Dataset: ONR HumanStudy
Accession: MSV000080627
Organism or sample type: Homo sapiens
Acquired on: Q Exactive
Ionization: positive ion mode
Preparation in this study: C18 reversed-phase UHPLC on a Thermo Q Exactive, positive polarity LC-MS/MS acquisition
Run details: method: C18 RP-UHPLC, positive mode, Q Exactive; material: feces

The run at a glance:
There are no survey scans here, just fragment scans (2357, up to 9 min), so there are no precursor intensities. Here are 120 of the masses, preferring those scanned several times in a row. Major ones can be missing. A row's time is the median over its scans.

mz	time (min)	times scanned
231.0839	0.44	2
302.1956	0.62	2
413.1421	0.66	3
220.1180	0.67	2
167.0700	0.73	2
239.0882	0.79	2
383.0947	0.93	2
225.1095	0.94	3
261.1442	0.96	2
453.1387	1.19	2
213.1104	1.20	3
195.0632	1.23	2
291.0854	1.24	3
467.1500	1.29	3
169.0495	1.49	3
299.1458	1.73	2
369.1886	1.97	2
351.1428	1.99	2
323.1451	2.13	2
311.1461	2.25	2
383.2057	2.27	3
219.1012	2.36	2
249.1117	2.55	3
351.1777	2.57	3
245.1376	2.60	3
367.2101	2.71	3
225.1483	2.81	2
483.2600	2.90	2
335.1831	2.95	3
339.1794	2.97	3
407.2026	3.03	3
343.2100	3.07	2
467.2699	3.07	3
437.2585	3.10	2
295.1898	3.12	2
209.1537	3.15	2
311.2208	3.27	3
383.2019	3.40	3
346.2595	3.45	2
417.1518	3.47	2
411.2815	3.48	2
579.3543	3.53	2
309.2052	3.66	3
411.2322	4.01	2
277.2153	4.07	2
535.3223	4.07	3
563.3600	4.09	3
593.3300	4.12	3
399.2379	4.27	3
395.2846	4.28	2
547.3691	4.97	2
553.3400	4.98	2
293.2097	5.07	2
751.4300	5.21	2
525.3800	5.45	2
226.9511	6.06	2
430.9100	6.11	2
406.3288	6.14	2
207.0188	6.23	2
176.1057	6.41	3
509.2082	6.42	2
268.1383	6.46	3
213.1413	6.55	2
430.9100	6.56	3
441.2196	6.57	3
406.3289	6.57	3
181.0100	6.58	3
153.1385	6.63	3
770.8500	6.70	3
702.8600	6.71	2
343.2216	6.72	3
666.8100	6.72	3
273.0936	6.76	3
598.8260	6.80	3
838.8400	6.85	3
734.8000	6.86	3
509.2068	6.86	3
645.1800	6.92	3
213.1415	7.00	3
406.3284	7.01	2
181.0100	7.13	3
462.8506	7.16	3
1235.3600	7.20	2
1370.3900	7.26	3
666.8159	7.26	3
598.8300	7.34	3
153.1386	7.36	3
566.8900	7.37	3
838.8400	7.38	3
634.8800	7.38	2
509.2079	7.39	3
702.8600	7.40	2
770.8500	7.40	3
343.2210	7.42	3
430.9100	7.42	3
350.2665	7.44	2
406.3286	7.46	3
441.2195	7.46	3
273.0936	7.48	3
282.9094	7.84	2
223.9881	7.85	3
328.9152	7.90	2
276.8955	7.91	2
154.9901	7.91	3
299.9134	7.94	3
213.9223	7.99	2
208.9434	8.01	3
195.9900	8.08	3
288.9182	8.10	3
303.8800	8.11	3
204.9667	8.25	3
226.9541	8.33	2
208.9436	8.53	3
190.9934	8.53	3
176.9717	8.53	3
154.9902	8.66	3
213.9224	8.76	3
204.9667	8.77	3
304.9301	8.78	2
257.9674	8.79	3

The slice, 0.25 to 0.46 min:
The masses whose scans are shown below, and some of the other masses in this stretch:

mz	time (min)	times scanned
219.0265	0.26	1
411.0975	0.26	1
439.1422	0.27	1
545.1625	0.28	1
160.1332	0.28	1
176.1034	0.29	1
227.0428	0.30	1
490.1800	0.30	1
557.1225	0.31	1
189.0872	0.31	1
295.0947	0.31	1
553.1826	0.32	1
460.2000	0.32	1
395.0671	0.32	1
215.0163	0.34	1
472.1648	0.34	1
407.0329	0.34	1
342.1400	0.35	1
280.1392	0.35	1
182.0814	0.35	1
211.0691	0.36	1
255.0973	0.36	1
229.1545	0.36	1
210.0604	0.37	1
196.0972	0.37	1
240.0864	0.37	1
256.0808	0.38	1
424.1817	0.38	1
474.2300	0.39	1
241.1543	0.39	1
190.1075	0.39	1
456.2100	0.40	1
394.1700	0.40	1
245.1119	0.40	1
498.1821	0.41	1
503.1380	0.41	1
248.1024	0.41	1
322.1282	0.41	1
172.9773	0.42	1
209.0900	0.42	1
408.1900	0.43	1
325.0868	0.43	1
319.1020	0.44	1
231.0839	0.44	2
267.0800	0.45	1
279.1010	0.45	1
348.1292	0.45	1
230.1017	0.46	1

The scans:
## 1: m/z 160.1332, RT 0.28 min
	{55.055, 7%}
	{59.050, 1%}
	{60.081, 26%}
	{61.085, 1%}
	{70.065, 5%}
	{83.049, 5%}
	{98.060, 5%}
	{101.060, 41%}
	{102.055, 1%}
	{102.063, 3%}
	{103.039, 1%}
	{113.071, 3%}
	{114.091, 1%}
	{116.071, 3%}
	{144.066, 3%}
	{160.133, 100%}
Composition C8H18NO2+; not identified further. Estimated probability 1.00.
Assigned peaks: 160.133 = C8H18NO2+ (precursor) | 116.071 = C5H10NO2+ loss of C3H8 | 101.060 = C5H9O2+ loss of C3H9N | 98.060 = C5H8NO+ | 83.049 = C5H7O+ | 70.065 = C4H8N+ loss of C4H10O2 | 60.081 = C3H10N+ | 55.055 = C4H7+

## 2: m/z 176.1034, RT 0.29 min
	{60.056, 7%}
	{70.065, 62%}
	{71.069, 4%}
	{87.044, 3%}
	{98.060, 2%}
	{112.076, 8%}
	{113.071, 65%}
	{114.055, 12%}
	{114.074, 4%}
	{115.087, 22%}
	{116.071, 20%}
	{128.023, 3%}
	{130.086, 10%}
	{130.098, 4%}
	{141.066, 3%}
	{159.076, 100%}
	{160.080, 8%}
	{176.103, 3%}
Neutral formula C6H13N3O3 ([M+H]+); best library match Citrulline, SMILES O=C(O)C(N)CCCNC(N)=O. Compound class: Carboxylic acids and derivatives.
Assigned peaks: 176.103 = C6H14N3O3+ (precursor) | 159.076 = C6H11N2O3+ loss of NH3 | 141.066 = C6H9N2O2+ loss of H2O + NH3 | 130.098 = C5H12N3O+ loss of CH2O2 | 116.071 = C5H10NO2+ loss of CH4N2O | 115.087 = C5H11N2O+ loss of CH3NO2 | 114.055 = C5H8NO2+ loss of CH6N2O | 113.071 = C5H9N2O+ loss of CH5NO2 | 70.065 = C4H8N+

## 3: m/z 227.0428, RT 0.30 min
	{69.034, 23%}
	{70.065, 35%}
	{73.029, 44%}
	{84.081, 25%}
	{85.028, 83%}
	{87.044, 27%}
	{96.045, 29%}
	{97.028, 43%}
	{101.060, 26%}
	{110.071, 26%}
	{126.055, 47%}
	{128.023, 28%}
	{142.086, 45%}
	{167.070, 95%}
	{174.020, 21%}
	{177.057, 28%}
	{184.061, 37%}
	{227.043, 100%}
Low-mass fragments fit 87.044 C4H7O2+, 85.028 C4H5O2+, 73.029 C3H5O2+, 70.065 C4H8N+. Possible markers: 70.065 (proline immonium). Formula: undetermined. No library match.

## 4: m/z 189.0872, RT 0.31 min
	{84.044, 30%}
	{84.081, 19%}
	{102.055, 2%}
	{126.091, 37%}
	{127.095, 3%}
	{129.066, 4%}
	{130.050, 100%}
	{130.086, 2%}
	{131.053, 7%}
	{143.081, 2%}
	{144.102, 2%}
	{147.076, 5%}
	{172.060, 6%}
Likely Aceglutamide, CC(=O)NC(CCC(N)=O)C(=O)O (C7H12N2O4, [M+H]+). Estimated probability 0.76.
Candidates for C7H12N2O4 [M+H]+, with the chance of each: Aceglutamide, CC(=O)NC(CCC(N)=O)C(=O)O (76%) | none of these (24%)
Assigned peaks: 172.060 = C7H10NO4+ loss of NH3 | 147.076 = C5H11N2O3+ loss of C2H2O | 130.050 = C5H8NO3+ loss of C2H5NO | 84.081 = C5H10N+ | 84.044 = C4H6NO+

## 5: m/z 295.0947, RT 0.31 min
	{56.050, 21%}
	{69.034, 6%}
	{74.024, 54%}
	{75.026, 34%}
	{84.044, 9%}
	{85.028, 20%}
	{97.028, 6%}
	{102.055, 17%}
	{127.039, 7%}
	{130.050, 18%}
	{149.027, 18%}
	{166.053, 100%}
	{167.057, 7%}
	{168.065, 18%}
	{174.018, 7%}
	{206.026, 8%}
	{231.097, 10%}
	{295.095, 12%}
[M+H]+ of C10H18N2O6S; best candidate, uncertain: gamma-Glutamyl-methionine sulfoxide, C[S+]([O-])CCC(NC(=O)CCC(N)C(=O)O)C(=O)O. Estimated probability 0.53. Class: Carboxylic acids and derivatives.
Candidates for C10H18N2O6S [M+H]+, with the chance of each: gamma-Glutamyl-methionine sulfoxide, C[S+]([O-])CCC(NC(=O)CCC(N)C(=O)O)C(=O)O (53%) | C[S+]([O-])CCC(NC(=O)C(N)CCC(=O)O)C(=O)O (4%) | none of these (43%)
Assigned peaks: 295.095 = C10H19N2O6S+ (precursor) | 231.097 = C9H15N2O5+ loss of CH4OS | 206.026 = C10H8NO2S+ | 168.065 = C8H10NO3+ | 166.053 = C5H12NO3S+ | 149.027 = C5H9O3S+ | 130.050 = C5H8NO3+ | 127.039 = C6H7O3+ | 102.055 = C4H8NO2+ | 97.028 = C5H5O2+ | 85.028 = C4H5O2+ | 84.044 = C4H6NO+ | 75.026 = C3H7S+ | 74.024 = C2H4NO2+ | 69.034 = C4H5O+ | 56.050 = C3H6N+

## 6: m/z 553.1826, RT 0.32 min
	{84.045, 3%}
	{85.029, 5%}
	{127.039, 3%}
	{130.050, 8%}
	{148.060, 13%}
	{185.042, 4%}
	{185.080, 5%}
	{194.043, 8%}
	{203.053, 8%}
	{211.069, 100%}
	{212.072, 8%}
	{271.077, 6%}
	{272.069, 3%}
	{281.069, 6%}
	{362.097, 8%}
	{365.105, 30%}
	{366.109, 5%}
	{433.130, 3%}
Low-mass fragments fit 130.050 C5H8NO3+, 85.029 C4H5O2+. Formula: undetermined. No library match.

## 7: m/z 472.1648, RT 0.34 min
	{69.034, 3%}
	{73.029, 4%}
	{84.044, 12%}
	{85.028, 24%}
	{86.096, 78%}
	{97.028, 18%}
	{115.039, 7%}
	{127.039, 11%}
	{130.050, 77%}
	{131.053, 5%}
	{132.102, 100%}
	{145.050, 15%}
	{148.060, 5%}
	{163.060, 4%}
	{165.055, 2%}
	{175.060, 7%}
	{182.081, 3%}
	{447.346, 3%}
Best ion formula, uncertain: C17H30NO14+. Estimated probability 0.67.
Assigned peaks: 175.060 = C7H11O5+ | 163.060 = C6H11O5+ | 148.060 = C5H10NO4+ | 145.050 = C6H9O4+ | 132.102 = C6H14NO2+ | 130.050 = C5H8NO3+ | 127.039 = C6H7O3+ | 115.039 = C5H7O3+ | 97.028 = C5H5O2+ | 86.096 = C5H12N+ | 85.028 = C4H5O2+ | 84.044 = C4H6NO+

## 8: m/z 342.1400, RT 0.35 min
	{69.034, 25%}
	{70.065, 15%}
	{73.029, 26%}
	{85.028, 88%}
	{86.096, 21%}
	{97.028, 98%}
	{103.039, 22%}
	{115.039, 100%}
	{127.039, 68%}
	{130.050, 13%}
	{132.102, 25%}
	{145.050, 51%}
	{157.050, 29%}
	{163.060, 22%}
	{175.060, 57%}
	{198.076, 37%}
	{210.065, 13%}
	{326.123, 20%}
Composition C12H24NO10+; not identified further. Estimated probability 0.99.
Assigned peaks: 198.076 = C9H12NO4+ | 175.060 = C7H11O5+ | 163.060 = C6H11O5+ | 157.050 = C7H9O4+ | 145.050 = C6H9O4+ | 127.039 = C6H7O3+ | 115.039 = C5H7O3+ | 103.039 = C4H7O3+ | 97.028 = C5H5O2+ | 85.028 = C4H5O2+ | 73.029 = C3H5O2+ | 69.034 = C4H5O+

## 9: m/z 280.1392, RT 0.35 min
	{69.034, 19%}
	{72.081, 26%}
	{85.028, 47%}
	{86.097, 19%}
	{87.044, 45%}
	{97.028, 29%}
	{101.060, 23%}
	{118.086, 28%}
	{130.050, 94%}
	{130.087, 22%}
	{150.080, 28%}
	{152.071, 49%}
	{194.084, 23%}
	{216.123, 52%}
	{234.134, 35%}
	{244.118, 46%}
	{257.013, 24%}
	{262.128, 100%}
C11H22NO7+; most likely C11H21NO7 as [M+H]+. No structure assigned. Estimated probability 0.95.
Candidates for C11H21NO7 [M+H]+, with the chance of each: N-(1-Deoxy-1-fructosyl)valine, CC(C)C(NCC1(O)OC(CO)C(O)C1O)C(=O)O (8%) | CC(C)C(NCC(=O)C(O)C(O)C(O)CO)C(=O)O (4%) | N-(1-deoxy-fructopyranos-1-yl)-valine betaine, CC(C)C(NCC1(O)OCC(O)C(O)C1O)C(=O)O (4%) | none of these (84%)
Assigned peaks: 262.128 = C11H20NO6+ loss of H2O | 244.118 = C11H18NO5+ loss of 2 H2O | 234.134 = C10H20NO5+ loss of CH2O2 | 216.123 = C10H18NO4+ loss of CH2O2 + H2O | 152.071 = C8H10NO2+ | 130.087 = C6H12NO2+ | 130.050 = C5H8NO3+ | 118.086 = C5H12NO2+ | 101.060 = C5H9O2+ | 97.028 = C5H5O2+ | 87.044 = C4H7O2+ | 86.097 = C5H12N+ | 85.028 = C4H5O2+ | 72.081 = C4H10N+ | 69.034 = C4H5O+

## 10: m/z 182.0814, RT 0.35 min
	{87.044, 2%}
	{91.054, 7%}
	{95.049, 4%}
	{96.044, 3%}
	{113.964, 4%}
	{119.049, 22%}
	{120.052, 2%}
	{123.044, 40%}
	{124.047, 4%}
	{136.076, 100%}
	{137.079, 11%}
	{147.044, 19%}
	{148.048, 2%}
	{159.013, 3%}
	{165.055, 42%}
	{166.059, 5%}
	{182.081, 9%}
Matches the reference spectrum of Tyrosine. Formula C9H11NO3, ion [M+H]+, structure C(N)(Cc1ccc(O)cc1)C(=O)O. Compound class: Carboxylic acids and derivatives.
Assigned peaks: 182.081 = C9H12NO3+ (precursor) | 165.055 = C9H9O3+ loss of NH3 | 147.044 = C9H7O2+ loss of H2O + NH3 | 136.076 = C8H10NO+ loss of CH2O2 | 123.044 = C7H7O2+ loss of C2H5NO | 119.049 = C8H7O+ loss of CH5NO2 | 95.049 = C6H7O+ loss of C3H5NO2 | 91.054 = C7H7+ loss of C2H5NO3

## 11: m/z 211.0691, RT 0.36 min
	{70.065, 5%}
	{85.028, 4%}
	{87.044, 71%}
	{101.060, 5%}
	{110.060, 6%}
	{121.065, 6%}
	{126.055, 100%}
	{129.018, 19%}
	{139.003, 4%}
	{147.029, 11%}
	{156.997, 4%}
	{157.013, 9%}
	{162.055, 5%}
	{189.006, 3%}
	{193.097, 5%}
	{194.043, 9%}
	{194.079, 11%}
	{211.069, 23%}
Comes out with scan 4, and together they fit one molecule, C7H12N2O4, as [M+H]+ there and [M+Na]+ here. So this ion is probably C7H12N2NaO4+.
Assigned peaks: 211.069 = C7H12N2NaO4+ (precursor) | 194.043 = C7H9NNaO4+ loss of NH3 | 129.018 = C5H5O4+ loss of C2H7N2Na | 126.055 = C6H8NO2+ loss of CH4NNaO2 | 110.060 = C6H8NO+ | 101.060 = C5H9O2+ | 87.044 = C4H7O2+ | 70.065 = C4H8N+

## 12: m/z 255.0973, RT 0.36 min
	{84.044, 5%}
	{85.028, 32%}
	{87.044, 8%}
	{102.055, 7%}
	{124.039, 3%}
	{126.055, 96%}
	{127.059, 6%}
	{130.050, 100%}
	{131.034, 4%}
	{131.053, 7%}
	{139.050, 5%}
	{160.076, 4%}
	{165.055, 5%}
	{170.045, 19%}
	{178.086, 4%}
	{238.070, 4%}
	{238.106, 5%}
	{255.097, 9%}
Composition C11H15N2O5+; not identified further. Estimated probability 1.00.
Assigned peaks: 255.097 = C11H15N2O5+ (precursor) | 178.086 = C10H12NO2+ loss of CH3NO3 | 170.045 = C7H8NO4+ loss of C4H7NO | 165.055 = C9H9O3+ loss of C2H6N2O2 | 139.050 = C6H7N2O2+ | 131.034 = C5H7O4+ | 130.050 = C5H8NO3+ | 126.055 = C6H8NO2+ | 102.055 = C4H8NO2+ | 87.044 = C4H7O2+ | 85.028 = C4H5O2+ | 84.044 = C4H6NO+

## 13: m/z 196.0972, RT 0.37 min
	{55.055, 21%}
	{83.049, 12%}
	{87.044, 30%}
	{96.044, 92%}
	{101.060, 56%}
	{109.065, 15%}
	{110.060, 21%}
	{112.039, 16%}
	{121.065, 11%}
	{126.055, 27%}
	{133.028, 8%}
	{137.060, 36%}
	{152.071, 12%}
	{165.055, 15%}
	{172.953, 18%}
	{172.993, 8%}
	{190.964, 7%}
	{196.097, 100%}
Composition C10H14NO3+; not identified further. Estimated probability 0.94.
Assigned peaks: 196.097 = C10H14NO3+ (precursor) | 165.055 = C9H9O3+ loss of CH5N | 152.071 = C8H10NO2+ loss of C2H4O | 137.060 = C8H9O2+ loss of C2H5NO | 133.028 = C8H5O2+ | 126.055 = C6H8NO2+ loss of C4H6O | 121.065 = C8H9O+ loss of C2H5NO2 | 112.039 = C5H6NO2+ loss of C5H8O | 110.060 = C6H8NO+ loss of C4H6O2 | 109.065 = C7H9O+ loss of C3H5NO2 | 101.060 = C5H9O2+ loss of C5H5NO | 96.044 = C5H6NO+ | 87.044 = C4H7O2+ | 83.049 = C5H7O+ | 55.055 = C4H7+

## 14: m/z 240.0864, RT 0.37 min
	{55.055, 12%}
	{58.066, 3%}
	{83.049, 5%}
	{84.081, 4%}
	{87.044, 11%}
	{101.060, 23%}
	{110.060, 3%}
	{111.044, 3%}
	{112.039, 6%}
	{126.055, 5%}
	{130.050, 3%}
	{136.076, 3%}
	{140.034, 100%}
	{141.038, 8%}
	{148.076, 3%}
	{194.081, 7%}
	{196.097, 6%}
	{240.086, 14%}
C11H14NO5+; most likely C11H13NO5 as [M+H]+. No structure assigned. Estimated probability 0.95.
Assigned peaks: 240.086 = C11H14NO5+ (precursor) | 196.097 = C10H14NO3+ loss of CO2 | 194.081 = C10H12NO3+ loss of CH2O2 | 140.034 = C6H6NO3+ | 126.055 = C6H8NO2+ | 112.039 = C5H6NO2+ | 101.060 = C5H9O2+ | 87.044 = C4H7O2+ | 83.049 = C5H7O+ | 55.055 = C4H7+

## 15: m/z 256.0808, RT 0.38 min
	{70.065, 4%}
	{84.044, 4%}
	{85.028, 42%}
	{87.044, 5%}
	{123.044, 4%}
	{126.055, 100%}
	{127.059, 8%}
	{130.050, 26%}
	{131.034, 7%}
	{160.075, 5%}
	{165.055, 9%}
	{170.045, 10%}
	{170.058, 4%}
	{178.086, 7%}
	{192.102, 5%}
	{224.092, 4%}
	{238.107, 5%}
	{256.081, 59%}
Composition C11H14NO6+; not identified further. Estimated probability 0.99.
Candidates for C11H13NO6 [M+H]+, with the chance of each: Diroximel, COC(=O)C=CC(=O)OCCN1C(=O)CCC1=O (34%) | 2-(3-hydroxy-2-methyl-4-oxo-1-pyridinyl)pentanedioic acid, Cc1c(O)c(=O)ccn1C(CCC(=O)O)C(=O)O (20%) | none of these (46%)
Assigned peaks: 256.081 = C11H14NO6+ (precursor) | 178.086 = C10H12NO2+ loss of CH2O4 | 170.045 = C7H8NO4+ loss of C4H6O2 | 165.055 = C9H9O3+ loss of C2H5NO3 | 160.075 = C10H10NO+ loss of CH4O5 | 131.034 = C5H7O4+ | 130.050 = C5H8NO3+ | 126.055 = C6H8NO2+ | 123.044 = C7H7O2+ | 87.044 = C4H7O2+ | 85.028 = C4H5O2+ | 84.044 = C4H6NO+

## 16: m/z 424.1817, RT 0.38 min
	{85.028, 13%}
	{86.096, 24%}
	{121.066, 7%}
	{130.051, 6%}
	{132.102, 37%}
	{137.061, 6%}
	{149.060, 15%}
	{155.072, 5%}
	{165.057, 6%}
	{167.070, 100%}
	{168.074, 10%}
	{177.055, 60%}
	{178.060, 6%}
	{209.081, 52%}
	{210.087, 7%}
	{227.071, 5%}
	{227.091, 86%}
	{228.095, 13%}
Composition C17H30NO11+; not identified further. Estimated probability 1.00.
Assigned peaks: 227.091 = C11H15O5+ | 227.071 = C14H11O3+ | 209.081 = C11H13O4+ | 177.055 = C10H9O3+ | 167.070 = C9H11O3+ | 149.060 = C9H9O2+ | 85.028 = C4H5O2+

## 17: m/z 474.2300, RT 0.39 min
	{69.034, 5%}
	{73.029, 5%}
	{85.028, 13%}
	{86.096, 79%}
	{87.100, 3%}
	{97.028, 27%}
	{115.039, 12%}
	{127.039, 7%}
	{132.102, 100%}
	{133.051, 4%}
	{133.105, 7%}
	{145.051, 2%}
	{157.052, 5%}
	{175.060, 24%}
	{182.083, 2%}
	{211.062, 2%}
Low-mass fragments fit 115.039 C5H7O3+, 86.096 C5H12N+, 85.028 C4H5O2+, 73.029 C3H5O2+. Possible markers: 86.096 (leucine or isoleucine immonium). Candidate ion formulas, none certain: C26H36NO5S+ 0.29. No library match.

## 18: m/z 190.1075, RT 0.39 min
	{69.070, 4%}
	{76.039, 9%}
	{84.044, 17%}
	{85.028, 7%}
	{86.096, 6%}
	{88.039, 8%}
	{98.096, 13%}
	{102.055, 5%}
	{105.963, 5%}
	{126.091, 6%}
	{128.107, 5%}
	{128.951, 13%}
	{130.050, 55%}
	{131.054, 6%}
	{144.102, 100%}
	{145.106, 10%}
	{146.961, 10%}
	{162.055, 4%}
Composition C8H16NO4+; not identified further. Estimated probability 1.00. Class: Carboxylic acids and derivatives.
Assigned peaks: 144.102 = C7H14NO2+ loss of CH2O2 | 130.050 = C5H8NO3+ loss of C3H8O | 128.107 = C7H14NO+ loss of CH2O3 | 126.091 = C7H12NO+ loss of CH2O2 + H2O | 102.055 = C4H8NO2+ loss of C4H8O2 | 98.096 = C6H12N+ loss of C2H4O4 | 88.039 = C3H6NO2+ | 86.096 = C5H12N+ | 85.028 = C4H5O2+ | 84.044 = C4H6NO+ | 76.039 = C2H6NO2+ | 69.070 = C5H9+

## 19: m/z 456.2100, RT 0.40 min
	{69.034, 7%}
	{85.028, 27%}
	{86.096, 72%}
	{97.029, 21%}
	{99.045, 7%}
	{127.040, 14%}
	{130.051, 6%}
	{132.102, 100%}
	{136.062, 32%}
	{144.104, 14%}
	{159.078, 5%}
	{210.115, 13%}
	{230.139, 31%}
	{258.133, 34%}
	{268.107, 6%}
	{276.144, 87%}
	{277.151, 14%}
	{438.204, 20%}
C18H34NO12+; most likely C18H33NO12 as [M+H]+. No structure assigned. Estimated probability 0.92.
Candidates for C18H33NO12 [M+H]+, with the chance of each: CC(C)CC(NCC1(O)OC(CO)C(OC2OC(CO)C(O)C(O)C2O)C1O)C(=O)O (10%) | CC(C)CC(NCC1(O)OCC(O)C(OC2OC(CO)C(O)C(O)C2O)C1O)C(=O)O (8%) | none of these (82%)
Assigned peaks: 276.144 = C12H22NO6+ | 258.133 = C12H20NO5+ | 230.139 = C11H20NO4+ | 132.102 = C6H14NO2+ | 130.051 = C5H8NO3+ | 99.045 = C5H7O2+ | 97.029 = C5H5O2+ | 86.096 = C5H12N+ | 85.028 = C4H5O2+ | 69.034 = C4H5O+

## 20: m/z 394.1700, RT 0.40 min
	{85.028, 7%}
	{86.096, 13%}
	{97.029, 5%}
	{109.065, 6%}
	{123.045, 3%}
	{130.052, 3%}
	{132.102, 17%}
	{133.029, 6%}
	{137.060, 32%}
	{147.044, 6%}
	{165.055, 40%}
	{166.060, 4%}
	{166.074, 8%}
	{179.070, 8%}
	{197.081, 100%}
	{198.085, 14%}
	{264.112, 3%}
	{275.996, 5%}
C16H28NO10+; most likely C16H24O10 as [M+NH4]+. No structure assigned. Estimated probability 0.97.
Candidates for C16H24O10 [M+NH4]+, with the chance of each: Guaiacylglycerol 2-glucoside, COc1cc(C(O)C(CO)OC2OC(CO)C(O)C(O)C2O)ccc1O (6%) | COc1cc(C(O)C(O)CO)ccc1OC1OC(CO)C(O)C(O)C1O (6%) | none of these (88%)
Assigned peaks: 197.081 = C10H13O4+ | 179.070 = C10H11O3+ | 165.055 = C9H9O3+ | 147.044 = C9H7O2+ | 137.060 = C8H9O2+ | 133.029 = C8H5O2+ | 109.065 = C7H9O+ | 97.029 = C5H5O2+ | 85.028 = C4H5O2+

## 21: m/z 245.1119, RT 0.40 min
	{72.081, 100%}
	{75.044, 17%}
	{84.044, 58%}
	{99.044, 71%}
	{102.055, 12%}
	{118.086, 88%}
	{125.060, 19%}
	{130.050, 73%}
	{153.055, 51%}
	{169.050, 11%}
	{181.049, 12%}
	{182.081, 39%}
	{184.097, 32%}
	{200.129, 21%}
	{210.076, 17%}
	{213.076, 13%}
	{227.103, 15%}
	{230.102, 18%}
Best ion formula, uncertain: C10H17N2O5+. This spectrum alone may not be enough to confirm it. Estimated probability 0.60.
Assigned peaks: 227.103 = C10H15N2O4+ loss of H2O | 210.076 = C10H12NO4+ loss of H2O + NH3 | 184.097 = C9H14NO3+ loss of CH3NO2 | 182.081 = C9H12NO3+ loss of CH5NO2 | 181.049 = C9H9O4+ | 169.050 = C8H9O4+ loss of C2H8N2O | 153.055 = C8H9O3+ loss of C2H8N2O2 | 130.050 = C5H8NO3+ | 125.060 = C7H9O2+ | 118.086 = C5H12NO2+ | 102.055 = C4H8NO2+ | 99.044 = C5H7O2+ | 84.044 = C4H6NO+ | 75.044 = C3H7O2+ | 72.081 = C4H10N+

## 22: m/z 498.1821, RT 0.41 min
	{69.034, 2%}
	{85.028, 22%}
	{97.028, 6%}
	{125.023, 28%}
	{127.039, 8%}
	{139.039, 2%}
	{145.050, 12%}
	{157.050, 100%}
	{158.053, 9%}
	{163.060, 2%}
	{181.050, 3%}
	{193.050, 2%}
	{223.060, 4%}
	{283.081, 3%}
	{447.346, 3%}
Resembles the [M+NH4]+ spectrum of Orcinol gentiobioside (Cc1cc(O)cc(OC2OC(COC3OC(CO)C(O)C(O)C3O)C(O)C(O)C2O)c1, m/z 466.1919); the precursor differs by +O2. Formula C19H28O14, [M+NH4]+. The link is tentative.
Assigned peaks: 223.060 = C11H11O5+ | 181.050 = C9H9O4+ | 163.060 = C6H11O5+ | 157.050 = C7H9O4+ | 145.050 = C6H9O4+ | 139.039 = C7H7O3+ | 127.039 = C6H7O3+ | 97.028 = C5H5O2+ | 85.028 = C4H5O2+ | 69.034 = C4H5O+

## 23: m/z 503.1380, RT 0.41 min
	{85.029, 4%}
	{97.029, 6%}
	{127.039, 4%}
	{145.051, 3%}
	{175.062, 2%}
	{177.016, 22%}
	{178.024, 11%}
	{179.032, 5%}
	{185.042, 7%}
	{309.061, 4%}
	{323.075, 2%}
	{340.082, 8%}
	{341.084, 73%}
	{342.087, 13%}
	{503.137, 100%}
Appears at about the same time as scan 22, and together they fit one molecule, C19H28O14, as [M+NH4]+ there and [M+Na]+ here. The ion is then C19H28NaO14+.
Candidates for C19H28O14 [M+Na]+, with the chance of each: COc1cc(O)cc(OC2OC(CO)C(O)C(O)C2O)c1OC1OC(CO)C(O)C(O)C1O (in silico) (11%) | COc1c(OC2OC(CO)C(O)C(O)C2O)ccc(OC2OC(CO)C(O)C(O)C2O)c1O (in silico) (4%) | COc1cc(OC2OC(CO)C(O)C(O)C2O)cc(O)c1OC1OC(CO)C(O)C(O)C1O (in silico) (4%) | none of these (81%)
Assigned peaks: 503.137 = C19H28NaO14+ (precursor) | 341.084 = C13H18NaO9+ | 185.042 = C6H10NaO5+ | 179.032 = C7H8NaO4+ | 177.016 = C7H6NaO4+ | 127.039 = C6H7O3+ | 97.029 = C5H5O2+ | 85.029 = C4H5O2+

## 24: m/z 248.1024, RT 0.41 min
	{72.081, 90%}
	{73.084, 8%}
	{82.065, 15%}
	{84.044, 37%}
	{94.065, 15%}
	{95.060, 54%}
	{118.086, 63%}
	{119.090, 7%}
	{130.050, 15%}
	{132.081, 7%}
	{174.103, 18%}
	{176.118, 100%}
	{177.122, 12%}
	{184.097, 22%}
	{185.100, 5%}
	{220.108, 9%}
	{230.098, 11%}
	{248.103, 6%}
Composition C12H14N3O3+; not identified further. Estimated probability 0.98. Class: Carboxylic acids and derivatives.
Assigned peaks: 248.103 = C12H14N3O3+ (precursor) | 220.108 = C11H14N3O2+ loss of CO | 176.118 = C10H14N3+ loss of C2O3 | 174.103 = C10H12N3+ loss of C2H2O3 | 132.081 = C9H10N+ | 130.050 = C5H8NO3+ | 95.060 = C5H7N2+ | 94.065 = C6H8N+ | 84.044 = C4H6NO+ | 82.065 = C5H8N+ | 72.081 = C4H10N+

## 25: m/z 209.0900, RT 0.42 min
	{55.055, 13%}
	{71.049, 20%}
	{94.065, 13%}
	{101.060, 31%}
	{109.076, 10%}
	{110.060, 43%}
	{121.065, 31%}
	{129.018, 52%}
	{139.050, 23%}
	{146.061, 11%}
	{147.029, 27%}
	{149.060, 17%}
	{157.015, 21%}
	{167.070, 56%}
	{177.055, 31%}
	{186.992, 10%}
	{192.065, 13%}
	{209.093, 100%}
C10H13N2O3+; most likely C10H12N2O3 as [M+H]+. No structure assigned. This scan alone may not settle the call. Estimated probability 0.75.
Assigned peaks: 209.093 = C10H13N2O3+ (precursor) | 192.065 = C10H10NO3+ loss of NH3 | 167.070 = C9H11O3+ loss of CH2N2 | 149.060 = C9H9O2+ loss of CH4N2O | 146.061 = C9H8NO+ loss of CH5NO2 | 139.050 = C6H7N2O2+ loss of C4H6O | 121.065 = C8H9O+ loss of C2H4N2O2 | 110.060 = C6H8NO+ loss of C4H5NO2 | 109.076 = C6H9N2+ | 101.060 = C5H9O2+ | 94.065 = C6H8N+ | 71.049 = C4H7O+ | 55.055 = C4H7+

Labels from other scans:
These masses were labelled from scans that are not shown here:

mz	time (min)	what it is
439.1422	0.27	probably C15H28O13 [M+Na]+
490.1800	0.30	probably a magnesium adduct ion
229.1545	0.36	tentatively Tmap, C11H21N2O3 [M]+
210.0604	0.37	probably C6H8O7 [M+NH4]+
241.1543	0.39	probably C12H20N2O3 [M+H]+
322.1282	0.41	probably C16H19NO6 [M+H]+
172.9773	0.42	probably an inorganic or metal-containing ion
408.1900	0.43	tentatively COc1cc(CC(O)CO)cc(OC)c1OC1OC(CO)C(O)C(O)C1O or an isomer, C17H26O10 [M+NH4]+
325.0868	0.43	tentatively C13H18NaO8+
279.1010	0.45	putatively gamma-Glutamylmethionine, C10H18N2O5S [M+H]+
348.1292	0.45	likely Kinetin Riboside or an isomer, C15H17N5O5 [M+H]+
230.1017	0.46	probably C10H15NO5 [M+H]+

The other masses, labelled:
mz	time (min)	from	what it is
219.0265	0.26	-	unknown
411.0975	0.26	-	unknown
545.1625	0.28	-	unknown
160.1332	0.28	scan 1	C8H18NO2+
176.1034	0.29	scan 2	putatively Citrulline, C6H13N3O3 [M+H]+
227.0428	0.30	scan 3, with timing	probably [M+K]+ of the molecule that gives 189.0872 (likely Aceglutamide)
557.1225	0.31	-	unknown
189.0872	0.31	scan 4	likely Aceglutamide, C7H12N2O4 [M+H]+
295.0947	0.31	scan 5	tentatively gamma-Glutamyl-methionine sulfoxide, C10H18N2O6S [M+H]+
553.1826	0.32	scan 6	unknown
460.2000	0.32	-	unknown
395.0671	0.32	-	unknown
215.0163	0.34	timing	probably [M+Na]+ of the molecule that gives 210.0604 (C6H8O7)
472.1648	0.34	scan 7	tentatively C17H30NO14+
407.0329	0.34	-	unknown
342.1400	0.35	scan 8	C12H24NO10+
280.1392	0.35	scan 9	probably C11H21NO7 [M+H]+
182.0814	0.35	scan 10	putatively Tyrosine, C9H11NO3 [M+H]+
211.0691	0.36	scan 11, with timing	probably [M+Na]+ of the molecule that gives 189.0872 (likely Aceglutamide)
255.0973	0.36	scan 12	C11H15N2O5+
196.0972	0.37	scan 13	C10H14NO3+
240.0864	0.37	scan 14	probably C11H13NO5 [M+H]+
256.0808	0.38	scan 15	C11H14NO6+
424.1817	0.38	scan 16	C17H30NO11+
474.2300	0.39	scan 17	unknown
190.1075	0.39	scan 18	C8H16NO4+
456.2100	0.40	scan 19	probably C18H33NO12 [M+H]+
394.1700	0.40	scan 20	probably C16H24O10 [M+NH4]+
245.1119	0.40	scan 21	tentatively C10H17N2O5+
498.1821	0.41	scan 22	probably C19H28O14 [M+NH4]+
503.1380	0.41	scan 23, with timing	probably [M+Na]+ of the molecule that gives 498.1821 (C19H28O14)
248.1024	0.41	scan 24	C12H14N3O3+
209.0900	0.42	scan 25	probably C10H12N2O3 [M+H]+
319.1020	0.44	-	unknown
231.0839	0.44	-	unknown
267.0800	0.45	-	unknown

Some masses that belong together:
- At 0.31 min, 3 masses probably come from one molecule, likely Aceglutamide (C7H12N2O4): 189.0872 [M+H]+, 211.0691 [M+Na]+ and 227.0428 [M+K]+.
- At 0.37 min, 2 masses probably come from one molecule, C6H8O7: 210.0604 [M+NH4]+ and 215.0163 [M+Na]+.
- At 0.41 min, 2 masses probably come from one molecule, C19H28O14: 498.1821 [M+NH4]+ and 503.1380 [M+Na]+.